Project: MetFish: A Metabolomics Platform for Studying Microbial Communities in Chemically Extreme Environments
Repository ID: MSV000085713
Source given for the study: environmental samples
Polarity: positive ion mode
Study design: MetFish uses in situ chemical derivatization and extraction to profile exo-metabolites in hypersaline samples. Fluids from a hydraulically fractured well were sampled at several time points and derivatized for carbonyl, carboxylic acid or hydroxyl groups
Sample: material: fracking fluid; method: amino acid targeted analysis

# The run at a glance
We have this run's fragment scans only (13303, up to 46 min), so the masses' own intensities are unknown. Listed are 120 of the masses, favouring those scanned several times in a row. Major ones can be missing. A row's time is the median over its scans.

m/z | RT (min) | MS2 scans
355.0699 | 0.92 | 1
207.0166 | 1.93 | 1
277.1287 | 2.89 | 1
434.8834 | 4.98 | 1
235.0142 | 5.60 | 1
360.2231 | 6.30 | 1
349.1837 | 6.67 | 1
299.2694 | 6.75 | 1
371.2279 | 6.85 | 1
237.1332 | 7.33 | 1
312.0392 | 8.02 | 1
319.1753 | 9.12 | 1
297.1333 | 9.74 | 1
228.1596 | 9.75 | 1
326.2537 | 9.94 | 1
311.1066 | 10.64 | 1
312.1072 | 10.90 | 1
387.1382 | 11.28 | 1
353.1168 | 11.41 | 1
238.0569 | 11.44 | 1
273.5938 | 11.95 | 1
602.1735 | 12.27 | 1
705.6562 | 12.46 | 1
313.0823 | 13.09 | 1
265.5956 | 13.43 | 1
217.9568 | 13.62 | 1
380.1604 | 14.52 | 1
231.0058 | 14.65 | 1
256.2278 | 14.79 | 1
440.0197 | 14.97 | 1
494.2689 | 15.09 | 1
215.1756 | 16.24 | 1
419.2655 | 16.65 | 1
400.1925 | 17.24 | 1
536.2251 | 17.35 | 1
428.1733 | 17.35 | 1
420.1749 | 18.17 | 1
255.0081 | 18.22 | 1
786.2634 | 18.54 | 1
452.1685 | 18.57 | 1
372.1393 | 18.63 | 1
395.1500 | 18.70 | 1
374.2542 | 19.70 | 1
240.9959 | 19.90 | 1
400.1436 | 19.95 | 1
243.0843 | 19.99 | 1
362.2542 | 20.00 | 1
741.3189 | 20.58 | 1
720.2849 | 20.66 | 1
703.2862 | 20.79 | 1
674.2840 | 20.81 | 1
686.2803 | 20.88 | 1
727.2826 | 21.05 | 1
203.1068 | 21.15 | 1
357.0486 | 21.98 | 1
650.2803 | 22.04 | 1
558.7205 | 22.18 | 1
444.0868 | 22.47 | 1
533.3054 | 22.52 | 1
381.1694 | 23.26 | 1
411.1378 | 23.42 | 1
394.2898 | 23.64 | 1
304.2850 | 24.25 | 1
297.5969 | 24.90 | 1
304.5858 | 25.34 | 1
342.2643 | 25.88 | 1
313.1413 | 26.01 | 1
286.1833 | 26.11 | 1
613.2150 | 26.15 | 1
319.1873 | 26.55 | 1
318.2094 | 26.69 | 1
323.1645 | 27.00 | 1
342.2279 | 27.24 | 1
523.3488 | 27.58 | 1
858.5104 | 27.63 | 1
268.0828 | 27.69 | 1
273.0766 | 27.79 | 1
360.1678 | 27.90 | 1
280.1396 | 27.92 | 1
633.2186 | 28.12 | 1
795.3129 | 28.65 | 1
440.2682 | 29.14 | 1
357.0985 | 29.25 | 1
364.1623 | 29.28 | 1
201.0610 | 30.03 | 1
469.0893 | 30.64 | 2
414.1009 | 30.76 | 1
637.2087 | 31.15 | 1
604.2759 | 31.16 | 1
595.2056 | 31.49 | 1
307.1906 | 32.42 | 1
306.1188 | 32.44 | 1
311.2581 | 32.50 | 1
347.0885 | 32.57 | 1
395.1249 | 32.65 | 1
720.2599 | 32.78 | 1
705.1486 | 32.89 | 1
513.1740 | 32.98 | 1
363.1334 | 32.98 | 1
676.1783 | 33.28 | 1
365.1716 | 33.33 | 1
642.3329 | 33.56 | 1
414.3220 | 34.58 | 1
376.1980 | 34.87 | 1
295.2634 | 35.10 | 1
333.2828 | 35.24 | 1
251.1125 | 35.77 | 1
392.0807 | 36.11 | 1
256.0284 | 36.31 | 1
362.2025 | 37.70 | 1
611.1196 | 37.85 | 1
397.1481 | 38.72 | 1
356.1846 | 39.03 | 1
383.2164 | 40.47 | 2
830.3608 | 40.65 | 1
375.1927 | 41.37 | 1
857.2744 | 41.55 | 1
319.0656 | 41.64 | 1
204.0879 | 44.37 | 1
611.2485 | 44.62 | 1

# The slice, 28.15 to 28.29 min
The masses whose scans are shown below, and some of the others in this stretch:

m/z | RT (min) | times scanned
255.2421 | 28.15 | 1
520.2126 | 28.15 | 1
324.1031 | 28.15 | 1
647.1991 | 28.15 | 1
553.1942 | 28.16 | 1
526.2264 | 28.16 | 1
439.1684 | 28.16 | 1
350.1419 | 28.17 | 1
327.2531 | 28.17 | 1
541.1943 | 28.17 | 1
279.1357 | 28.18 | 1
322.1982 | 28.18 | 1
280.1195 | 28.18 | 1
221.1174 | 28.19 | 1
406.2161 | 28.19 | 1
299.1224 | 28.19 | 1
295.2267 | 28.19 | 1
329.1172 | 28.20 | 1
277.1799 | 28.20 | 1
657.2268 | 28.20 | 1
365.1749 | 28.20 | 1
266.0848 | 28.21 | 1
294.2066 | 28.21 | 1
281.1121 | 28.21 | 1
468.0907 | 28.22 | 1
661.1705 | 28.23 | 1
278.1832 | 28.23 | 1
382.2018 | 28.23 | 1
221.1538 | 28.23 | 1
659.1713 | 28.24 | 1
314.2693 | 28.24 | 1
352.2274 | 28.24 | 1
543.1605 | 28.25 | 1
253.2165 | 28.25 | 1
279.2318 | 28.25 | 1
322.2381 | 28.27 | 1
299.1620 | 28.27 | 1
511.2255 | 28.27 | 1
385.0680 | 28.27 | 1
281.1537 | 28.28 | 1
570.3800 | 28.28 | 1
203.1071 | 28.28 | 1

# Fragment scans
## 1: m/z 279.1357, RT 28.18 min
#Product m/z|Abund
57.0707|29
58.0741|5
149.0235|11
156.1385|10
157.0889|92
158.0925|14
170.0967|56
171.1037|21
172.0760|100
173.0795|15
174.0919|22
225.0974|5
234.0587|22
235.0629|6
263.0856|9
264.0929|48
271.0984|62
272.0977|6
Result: Small ions: 57.0707 C4H9+.

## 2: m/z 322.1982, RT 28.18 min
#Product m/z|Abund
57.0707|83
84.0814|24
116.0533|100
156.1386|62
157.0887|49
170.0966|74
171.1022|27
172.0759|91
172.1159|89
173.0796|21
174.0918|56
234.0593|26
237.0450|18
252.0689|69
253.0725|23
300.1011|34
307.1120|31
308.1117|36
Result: Formula candidates: C15H33NO2PS+ 0.14. Small ions: 84.0814 C5H10N+, 57.0707 C4H9+. Often a marker: 84.0814 (lysine or pipecolate immonium); isomers are possible.

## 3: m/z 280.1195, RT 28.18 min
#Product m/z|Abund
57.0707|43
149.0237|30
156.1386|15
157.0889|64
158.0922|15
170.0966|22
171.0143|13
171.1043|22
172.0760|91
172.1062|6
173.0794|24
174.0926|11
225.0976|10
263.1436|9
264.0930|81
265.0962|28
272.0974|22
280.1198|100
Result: Ion formula probably C14H19N2O2S+. The selected precursor is its M+1 isotope peak. Estimated probability 0.69.

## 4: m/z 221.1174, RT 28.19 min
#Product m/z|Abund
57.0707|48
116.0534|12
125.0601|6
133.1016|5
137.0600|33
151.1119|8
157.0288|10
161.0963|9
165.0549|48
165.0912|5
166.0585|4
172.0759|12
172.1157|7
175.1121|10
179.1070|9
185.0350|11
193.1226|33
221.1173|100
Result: Ion formula C13H17O3+; adduct and structure open. Estimated probability 1.00.
Annotated peaks: 57.0707 C4H9+ (loss of C9H8O3) | 125.0601 C7H9O2+ (loss of C6H8O) | 133.1016 C10H13+ (loss of C3H4O3) | 137.0600 C8H9O2+ (loss of C5H8O) | 151.1119 C10H15O+ (loss of C3H2O2) | 161.0963 C11H13O+ (loss of C2H4O2) | 165.0549 C9H9O3+ (loss of C4H8) | 165.0912 C10H13O2+ (loss of C3H4O) | 175.1121 C12H15O+ (loss of CH2O2) | 179.1070 C11H15O2+ (loss of C2H2O) | 193.1226 C12H17O2+ (loss of CO) | 221.1173 C13H17O3+ (precursor)

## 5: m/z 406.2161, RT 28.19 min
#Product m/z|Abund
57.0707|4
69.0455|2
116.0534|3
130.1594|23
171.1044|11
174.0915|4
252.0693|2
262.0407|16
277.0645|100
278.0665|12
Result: Formula candidates: C21H32N3O3S+ 0.28. Small ions: 130.1594 C8H20N+.

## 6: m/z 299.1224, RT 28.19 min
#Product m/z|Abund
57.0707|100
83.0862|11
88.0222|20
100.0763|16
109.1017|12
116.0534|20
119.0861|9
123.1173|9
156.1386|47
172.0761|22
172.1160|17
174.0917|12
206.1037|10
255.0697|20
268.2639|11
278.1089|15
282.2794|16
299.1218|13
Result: Small ions: 119.0861 C9H11+, 109.1017 C8H13+, 100.0763 C5H10NO+, 83.0862 C6H11+, 57.0707 C4H9+.

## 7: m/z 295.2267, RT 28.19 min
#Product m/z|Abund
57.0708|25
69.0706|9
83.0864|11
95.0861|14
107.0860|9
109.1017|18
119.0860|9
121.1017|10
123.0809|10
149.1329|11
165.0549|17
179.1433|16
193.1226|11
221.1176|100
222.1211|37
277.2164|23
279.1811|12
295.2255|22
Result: Ion formula C18H31O3+; adduct and structure open. Much of the strong signal is not assigned to this ion.

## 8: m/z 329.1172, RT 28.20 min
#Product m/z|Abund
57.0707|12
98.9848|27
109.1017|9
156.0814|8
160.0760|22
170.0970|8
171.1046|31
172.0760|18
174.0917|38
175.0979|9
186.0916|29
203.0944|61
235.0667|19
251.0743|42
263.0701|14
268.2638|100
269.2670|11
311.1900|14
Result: Small ions: 156.0814 C11H10N+, 109.1017 C8H13+, 57.0707 C4H9+.

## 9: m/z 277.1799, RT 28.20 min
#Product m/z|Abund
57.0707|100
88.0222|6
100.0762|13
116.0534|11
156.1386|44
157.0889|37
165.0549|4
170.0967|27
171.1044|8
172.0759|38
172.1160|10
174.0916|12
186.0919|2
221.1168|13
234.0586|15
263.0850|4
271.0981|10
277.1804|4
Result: Ion formula C17H25O3+; adduct and structure open. A better scan would help confirm this. Much of the strong signal is not assigned to this ion.

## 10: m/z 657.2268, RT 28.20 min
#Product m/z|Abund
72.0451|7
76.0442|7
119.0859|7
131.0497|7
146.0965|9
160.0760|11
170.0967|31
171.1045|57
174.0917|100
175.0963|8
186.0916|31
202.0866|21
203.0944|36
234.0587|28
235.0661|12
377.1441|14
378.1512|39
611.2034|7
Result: Level 4: C34H35F3N2O6S | [M+H]+.
Annotated peaks: 72.0451 C3H6NO+ | 119.0859 C9H11+ | 131.0497 C9H7O+ | 146.0965 C10H12N+ | 160.0760 C10H10NO+ | 186.0916 C12H12NO+ | 202.0866 C12H12NO2+ | 203.0944 C12H13NO2+• | 611.2034 C32H33F2N2O6S+ (loss of C2H3F)

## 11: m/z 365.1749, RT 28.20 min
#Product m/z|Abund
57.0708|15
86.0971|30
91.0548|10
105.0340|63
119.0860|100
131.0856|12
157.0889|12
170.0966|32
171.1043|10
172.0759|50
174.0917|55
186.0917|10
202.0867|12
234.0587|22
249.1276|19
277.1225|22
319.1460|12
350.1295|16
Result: Formula candidates: C15H29N2O6S+ 0.45. Small ions: 131.0856 C10H11+, 119.0860 C9H11+, 91.0548 C7H7+, 86.0971 C5H12N+, 57.0708 C4H9+.

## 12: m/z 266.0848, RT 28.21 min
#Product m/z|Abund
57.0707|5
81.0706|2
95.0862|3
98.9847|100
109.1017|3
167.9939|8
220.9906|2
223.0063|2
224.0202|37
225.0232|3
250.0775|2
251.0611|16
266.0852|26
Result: Ion formula probably C13H16NO3S+. The call may need more than this one scan. Much of the strong signal is not assigned to this ion.

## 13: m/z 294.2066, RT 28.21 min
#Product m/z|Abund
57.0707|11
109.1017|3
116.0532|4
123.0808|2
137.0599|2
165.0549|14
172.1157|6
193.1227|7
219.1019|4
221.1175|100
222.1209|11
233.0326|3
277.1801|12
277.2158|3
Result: Ion formula C17H28NO3+; adduct and structure open. Estimated probability 1.00.
Annotated peaks: 57.0707 C4H9+ | 165.0549 C9H9O3+ (loss of C8H19N) | 193.1227 C12H17O2+ (loss of C5H11NO) | 221.1175 C13H17O3+ (loss of C4H11N) | 277.1801 C17H25O3+ (loss of NH3)

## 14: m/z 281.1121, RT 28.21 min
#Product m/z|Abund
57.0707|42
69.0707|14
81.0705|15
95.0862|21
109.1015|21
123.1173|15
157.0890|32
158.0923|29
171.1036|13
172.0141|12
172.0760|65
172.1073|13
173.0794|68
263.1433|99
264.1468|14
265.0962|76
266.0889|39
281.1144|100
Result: Small ions: 123.1173 C9H15+, 109.1015 C8H13+, 95.0862 C7H11+, 81.0705 C6H9+, 69.0707 C5H9+, 57.0707 C4H9+.

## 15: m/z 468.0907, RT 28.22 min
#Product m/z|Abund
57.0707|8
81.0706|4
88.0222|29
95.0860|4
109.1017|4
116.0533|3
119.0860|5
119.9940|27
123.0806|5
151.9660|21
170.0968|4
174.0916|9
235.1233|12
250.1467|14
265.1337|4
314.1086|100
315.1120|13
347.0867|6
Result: Formula candidates: C19H22N3O7S2+ 0.35. Small ions: 119.0860 C9H11+, 57.0707 C4H9+.

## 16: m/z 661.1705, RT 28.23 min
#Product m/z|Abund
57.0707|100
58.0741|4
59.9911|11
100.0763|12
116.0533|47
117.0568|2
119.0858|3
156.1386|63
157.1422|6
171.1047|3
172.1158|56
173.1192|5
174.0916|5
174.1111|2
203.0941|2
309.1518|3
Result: Small ions: 100.0763 C5H10NO+, 57.0707 C4H9+.

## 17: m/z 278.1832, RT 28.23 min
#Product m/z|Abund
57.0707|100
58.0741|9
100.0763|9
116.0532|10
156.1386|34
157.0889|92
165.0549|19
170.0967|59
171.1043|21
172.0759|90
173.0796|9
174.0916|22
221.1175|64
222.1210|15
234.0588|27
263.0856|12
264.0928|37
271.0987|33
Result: Ion formula probably C17H25O3+. The selected precursor is its M+1 isotope peak.

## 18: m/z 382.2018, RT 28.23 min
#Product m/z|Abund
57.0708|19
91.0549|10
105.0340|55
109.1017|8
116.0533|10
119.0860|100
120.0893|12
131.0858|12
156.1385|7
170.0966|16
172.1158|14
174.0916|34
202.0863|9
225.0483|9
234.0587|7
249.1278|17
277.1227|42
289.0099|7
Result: Ion formula probably C23H28NO4+. Estimated probability 0.58.
Annotated peaks: 57.0708 C4H9+ | 91.0549 C7H7+ | 105.0340 C7H5O+ | 109.1017 C8H13+ | 119.0860 C9H11+ | 131.0858 C10H11+ | 156.1385 C9H18NO+ | 249.1278 C18H17O+ (loss of C5H11NO3) | 277.1227 C19H17O2+ (loss of C4H11NO2)

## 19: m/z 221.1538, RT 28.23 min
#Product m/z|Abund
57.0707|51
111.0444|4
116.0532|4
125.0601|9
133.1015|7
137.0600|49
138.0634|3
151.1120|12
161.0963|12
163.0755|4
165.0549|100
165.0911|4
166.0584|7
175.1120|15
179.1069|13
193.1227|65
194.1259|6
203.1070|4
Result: Ion formula C14H21O2+; adduct and structure open. Estimated probability 0.93.
Annotated peaks: 57.0707 C4H9+ (loss of C10H12O2) | 111.0444 C6H7O2+ (loss of C8H14) | 125.0601 C7H9O2+ (loss of C7H12) | 133.1015 C10H13+ (loss of C4H8O2) | 137.0600 C8H9O2+ (loss of C6H12) | 151.1120 C10H15O+ (loss of C4H6O) | 161.0963 C11H13O+ (loss of C3H8O) | 165.0911 C10H13O2+ (loss of C4H8) | 175.1120 C12H15O+ (loss of C2H6O) | 179.1069 C11H15O2+ (loss of C3H6) | 193.1227 C12H17O2+ (loss of C2H4)

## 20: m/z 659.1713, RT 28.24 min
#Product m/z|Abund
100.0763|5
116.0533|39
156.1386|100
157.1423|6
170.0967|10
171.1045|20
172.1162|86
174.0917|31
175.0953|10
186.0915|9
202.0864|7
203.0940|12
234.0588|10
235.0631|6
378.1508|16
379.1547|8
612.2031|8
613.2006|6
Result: Small ions: 100.0763 C5H10NO+.

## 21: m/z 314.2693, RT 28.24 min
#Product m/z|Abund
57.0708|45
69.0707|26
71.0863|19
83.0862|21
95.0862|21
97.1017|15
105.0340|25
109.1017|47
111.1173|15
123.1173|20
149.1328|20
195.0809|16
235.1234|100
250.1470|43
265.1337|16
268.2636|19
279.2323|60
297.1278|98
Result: Ion formula C18H36NO3+; adduct and structure open. Estimated probability 0.91.
Annotated peaks: 57.0708 C4H9+ | 69.0707 C5H9+ | 71.0863 C5H11+ | 83.0862 C6H11+ | 95.0862 C7H11+ | 97.1017 C7H13+ | 105.0340 C7H5O+ | 109.1017 C8H13+ | 111.1173 C8H15+ | 123.1173 C9H15+ (loss of C9H21NO3) | 149.1328 C11H17+ | 279.2323 C18H31O2+ (loss of H2O + NH3)

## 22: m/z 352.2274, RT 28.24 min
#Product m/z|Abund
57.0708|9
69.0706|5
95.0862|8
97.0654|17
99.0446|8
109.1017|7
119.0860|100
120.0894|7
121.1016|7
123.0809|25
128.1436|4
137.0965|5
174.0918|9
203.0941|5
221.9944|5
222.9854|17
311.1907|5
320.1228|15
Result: Ion formula probably C23H30NO2+. Estimated probability 0.72.
Annotated peaks: 57.0708 C4H9+ | 69.0706 C5H9+ | 95.0862 C7H11+ | 97.0654 C6H9O+ | 99.0446 C5H7O2+ | 109.1017 C8H13+ | 119.0860 C9H11+ | 121.1016 C9H13+ | 123.0809 C8H11O+ | 128.1436 C8H18N+ | 137.0965 C9H13O+

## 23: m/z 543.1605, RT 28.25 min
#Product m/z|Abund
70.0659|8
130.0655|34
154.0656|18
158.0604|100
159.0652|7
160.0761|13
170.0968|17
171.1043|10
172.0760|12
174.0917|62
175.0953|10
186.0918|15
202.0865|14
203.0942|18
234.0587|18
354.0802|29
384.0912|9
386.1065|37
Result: Small ions: 130.0655 C9H8N+, 70.0659 C4H8N+. Often a marker: 130.0655 (indole methylene); isomers are possible.

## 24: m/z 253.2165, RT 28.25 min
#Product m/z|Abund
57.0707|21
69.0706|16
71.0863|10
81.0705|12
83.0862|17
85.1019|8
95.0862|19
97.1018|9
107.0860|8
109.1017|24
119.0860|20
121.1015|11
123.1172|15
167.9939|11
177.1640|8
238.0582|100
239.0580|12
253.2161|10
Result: Ion formula C16H29O2+; adduct and structure open. Estimated probability 1.00.
Annotated peaks: 57.0707 C4H9+ (loss of C12H20O2) | 69.0706 C5H9+ (loss of C11H20O2) | 71.0863 C5H11+ (loss of C11H18O2) | 81.0705 C6H9+ (loss of C10H20O2) | 83.0862 C6H11+ (loss of C10H18O2) | 85.1019 C6H13+ (loss of C10H16O2) | 95.0862 C7H11+ (loss of C9H18O2) | 97.1018 C7H13+ (loss of C9H16O2) | 107.0860 C8H11+ (loss of C8H18O2) | 109.1017 C8H13+ (loss of C8H16O2) | 119.0860 C9H11+ | 121.1015 C9H13+ (loss of C7H16O2) | 123.1172 C9H15+ (loss of C7H14O2) | 177.1640 C13H21+ (loss of C3H8O2) | 253.2161 C16H29O2+ (precursor)

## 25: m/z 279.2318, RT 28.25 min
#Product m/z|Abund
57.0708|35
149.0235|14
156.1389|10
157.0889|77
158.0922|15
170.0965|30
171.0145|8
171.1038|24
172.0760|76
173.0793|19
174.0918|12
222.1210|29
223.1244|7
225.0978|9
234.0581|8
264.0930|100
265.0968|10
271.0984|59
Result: Small ions: 57.0708 C4H9+.

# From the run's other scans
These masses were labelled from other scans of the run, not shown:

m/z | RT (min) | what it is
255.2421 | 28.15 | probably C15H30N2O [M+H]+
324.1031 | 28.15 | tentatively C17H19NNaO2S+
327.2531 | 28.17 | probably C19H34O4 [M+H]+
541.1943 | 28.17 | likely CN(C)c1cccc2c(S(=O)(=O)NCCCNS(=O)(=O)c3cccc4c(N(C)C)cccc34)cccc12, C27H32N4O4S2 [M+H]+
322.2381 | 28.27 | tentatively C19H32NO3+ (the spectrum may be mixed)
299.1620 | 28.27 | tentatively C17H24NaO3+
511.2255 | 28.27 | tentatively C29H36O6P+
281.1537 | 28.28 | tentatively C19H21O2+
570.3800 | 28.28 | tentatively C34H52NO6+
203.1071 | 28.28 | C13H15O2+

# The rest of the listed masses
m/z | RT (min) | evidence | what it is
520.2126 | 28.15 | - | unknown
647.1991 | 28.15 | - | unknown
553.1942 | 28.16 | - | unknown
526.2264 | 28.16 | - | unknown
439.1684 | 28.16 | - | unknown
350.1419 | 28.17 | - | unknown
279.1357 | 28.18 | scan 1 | unknown
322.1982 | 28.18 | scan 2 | unknown
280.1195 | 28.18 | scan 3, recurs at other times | perhaps an isotope peak of C14H19N2O2S+ (perhaps background, or a peak's tail)
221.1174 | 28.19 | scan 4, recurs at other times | C13H17O3+ (perhaps background, or a peak's tail)
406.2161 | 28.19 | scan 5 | unknown
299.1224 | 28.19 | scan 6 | unknown
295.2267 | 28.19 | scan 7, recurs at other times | probably C18H31O3+ (the spectrum may be mixed) (perhaps background, or a peak's tail)
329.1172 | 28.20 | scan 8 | unknown
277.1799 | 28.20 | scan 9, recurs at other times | probably C17H25O3+ (the spectrum may be mixed) (perhaps background, or a peak's tail)
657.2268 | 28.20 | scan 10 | probably C34H35F3N2O6S [M+H]+
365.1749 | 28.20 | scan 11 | unknown
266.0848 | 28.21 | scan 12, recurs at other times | tentatively C13H16NO3S+ (the spectrum may be mixed) (perhaps background, or a peak's tail)
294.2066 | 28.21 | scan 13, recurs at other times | C17H28NO3+ (perhaps background, or a peak's tail)
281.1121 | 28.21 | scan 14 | unknown
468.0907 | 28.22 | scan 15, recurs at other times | unknown (perhaps background, or a peak's tail)
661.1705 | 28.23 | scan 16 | unknown
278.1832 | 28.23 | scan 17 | perhaps an isotope peak of C17H25O3+
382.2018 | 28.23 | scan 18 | tentatively C23H28NO4+
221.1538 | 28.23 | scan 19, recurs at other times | C14H21O2+ (perhaps background, or a peak's tail)
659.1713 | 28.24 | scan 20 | unknown
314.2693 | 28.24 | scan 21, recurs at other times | C18H36NO3+ (perhaps background, or a peak's tail)
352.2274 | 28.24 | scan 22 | tentatively C23H30NO2+
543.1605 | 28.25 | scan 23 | unknown
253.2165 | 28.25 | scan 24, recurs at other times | C16H29O2+ (perhaps background, or a peak's tail)
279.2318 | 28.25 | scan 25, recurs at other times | unknown (perhaps background, or a peak's tail)
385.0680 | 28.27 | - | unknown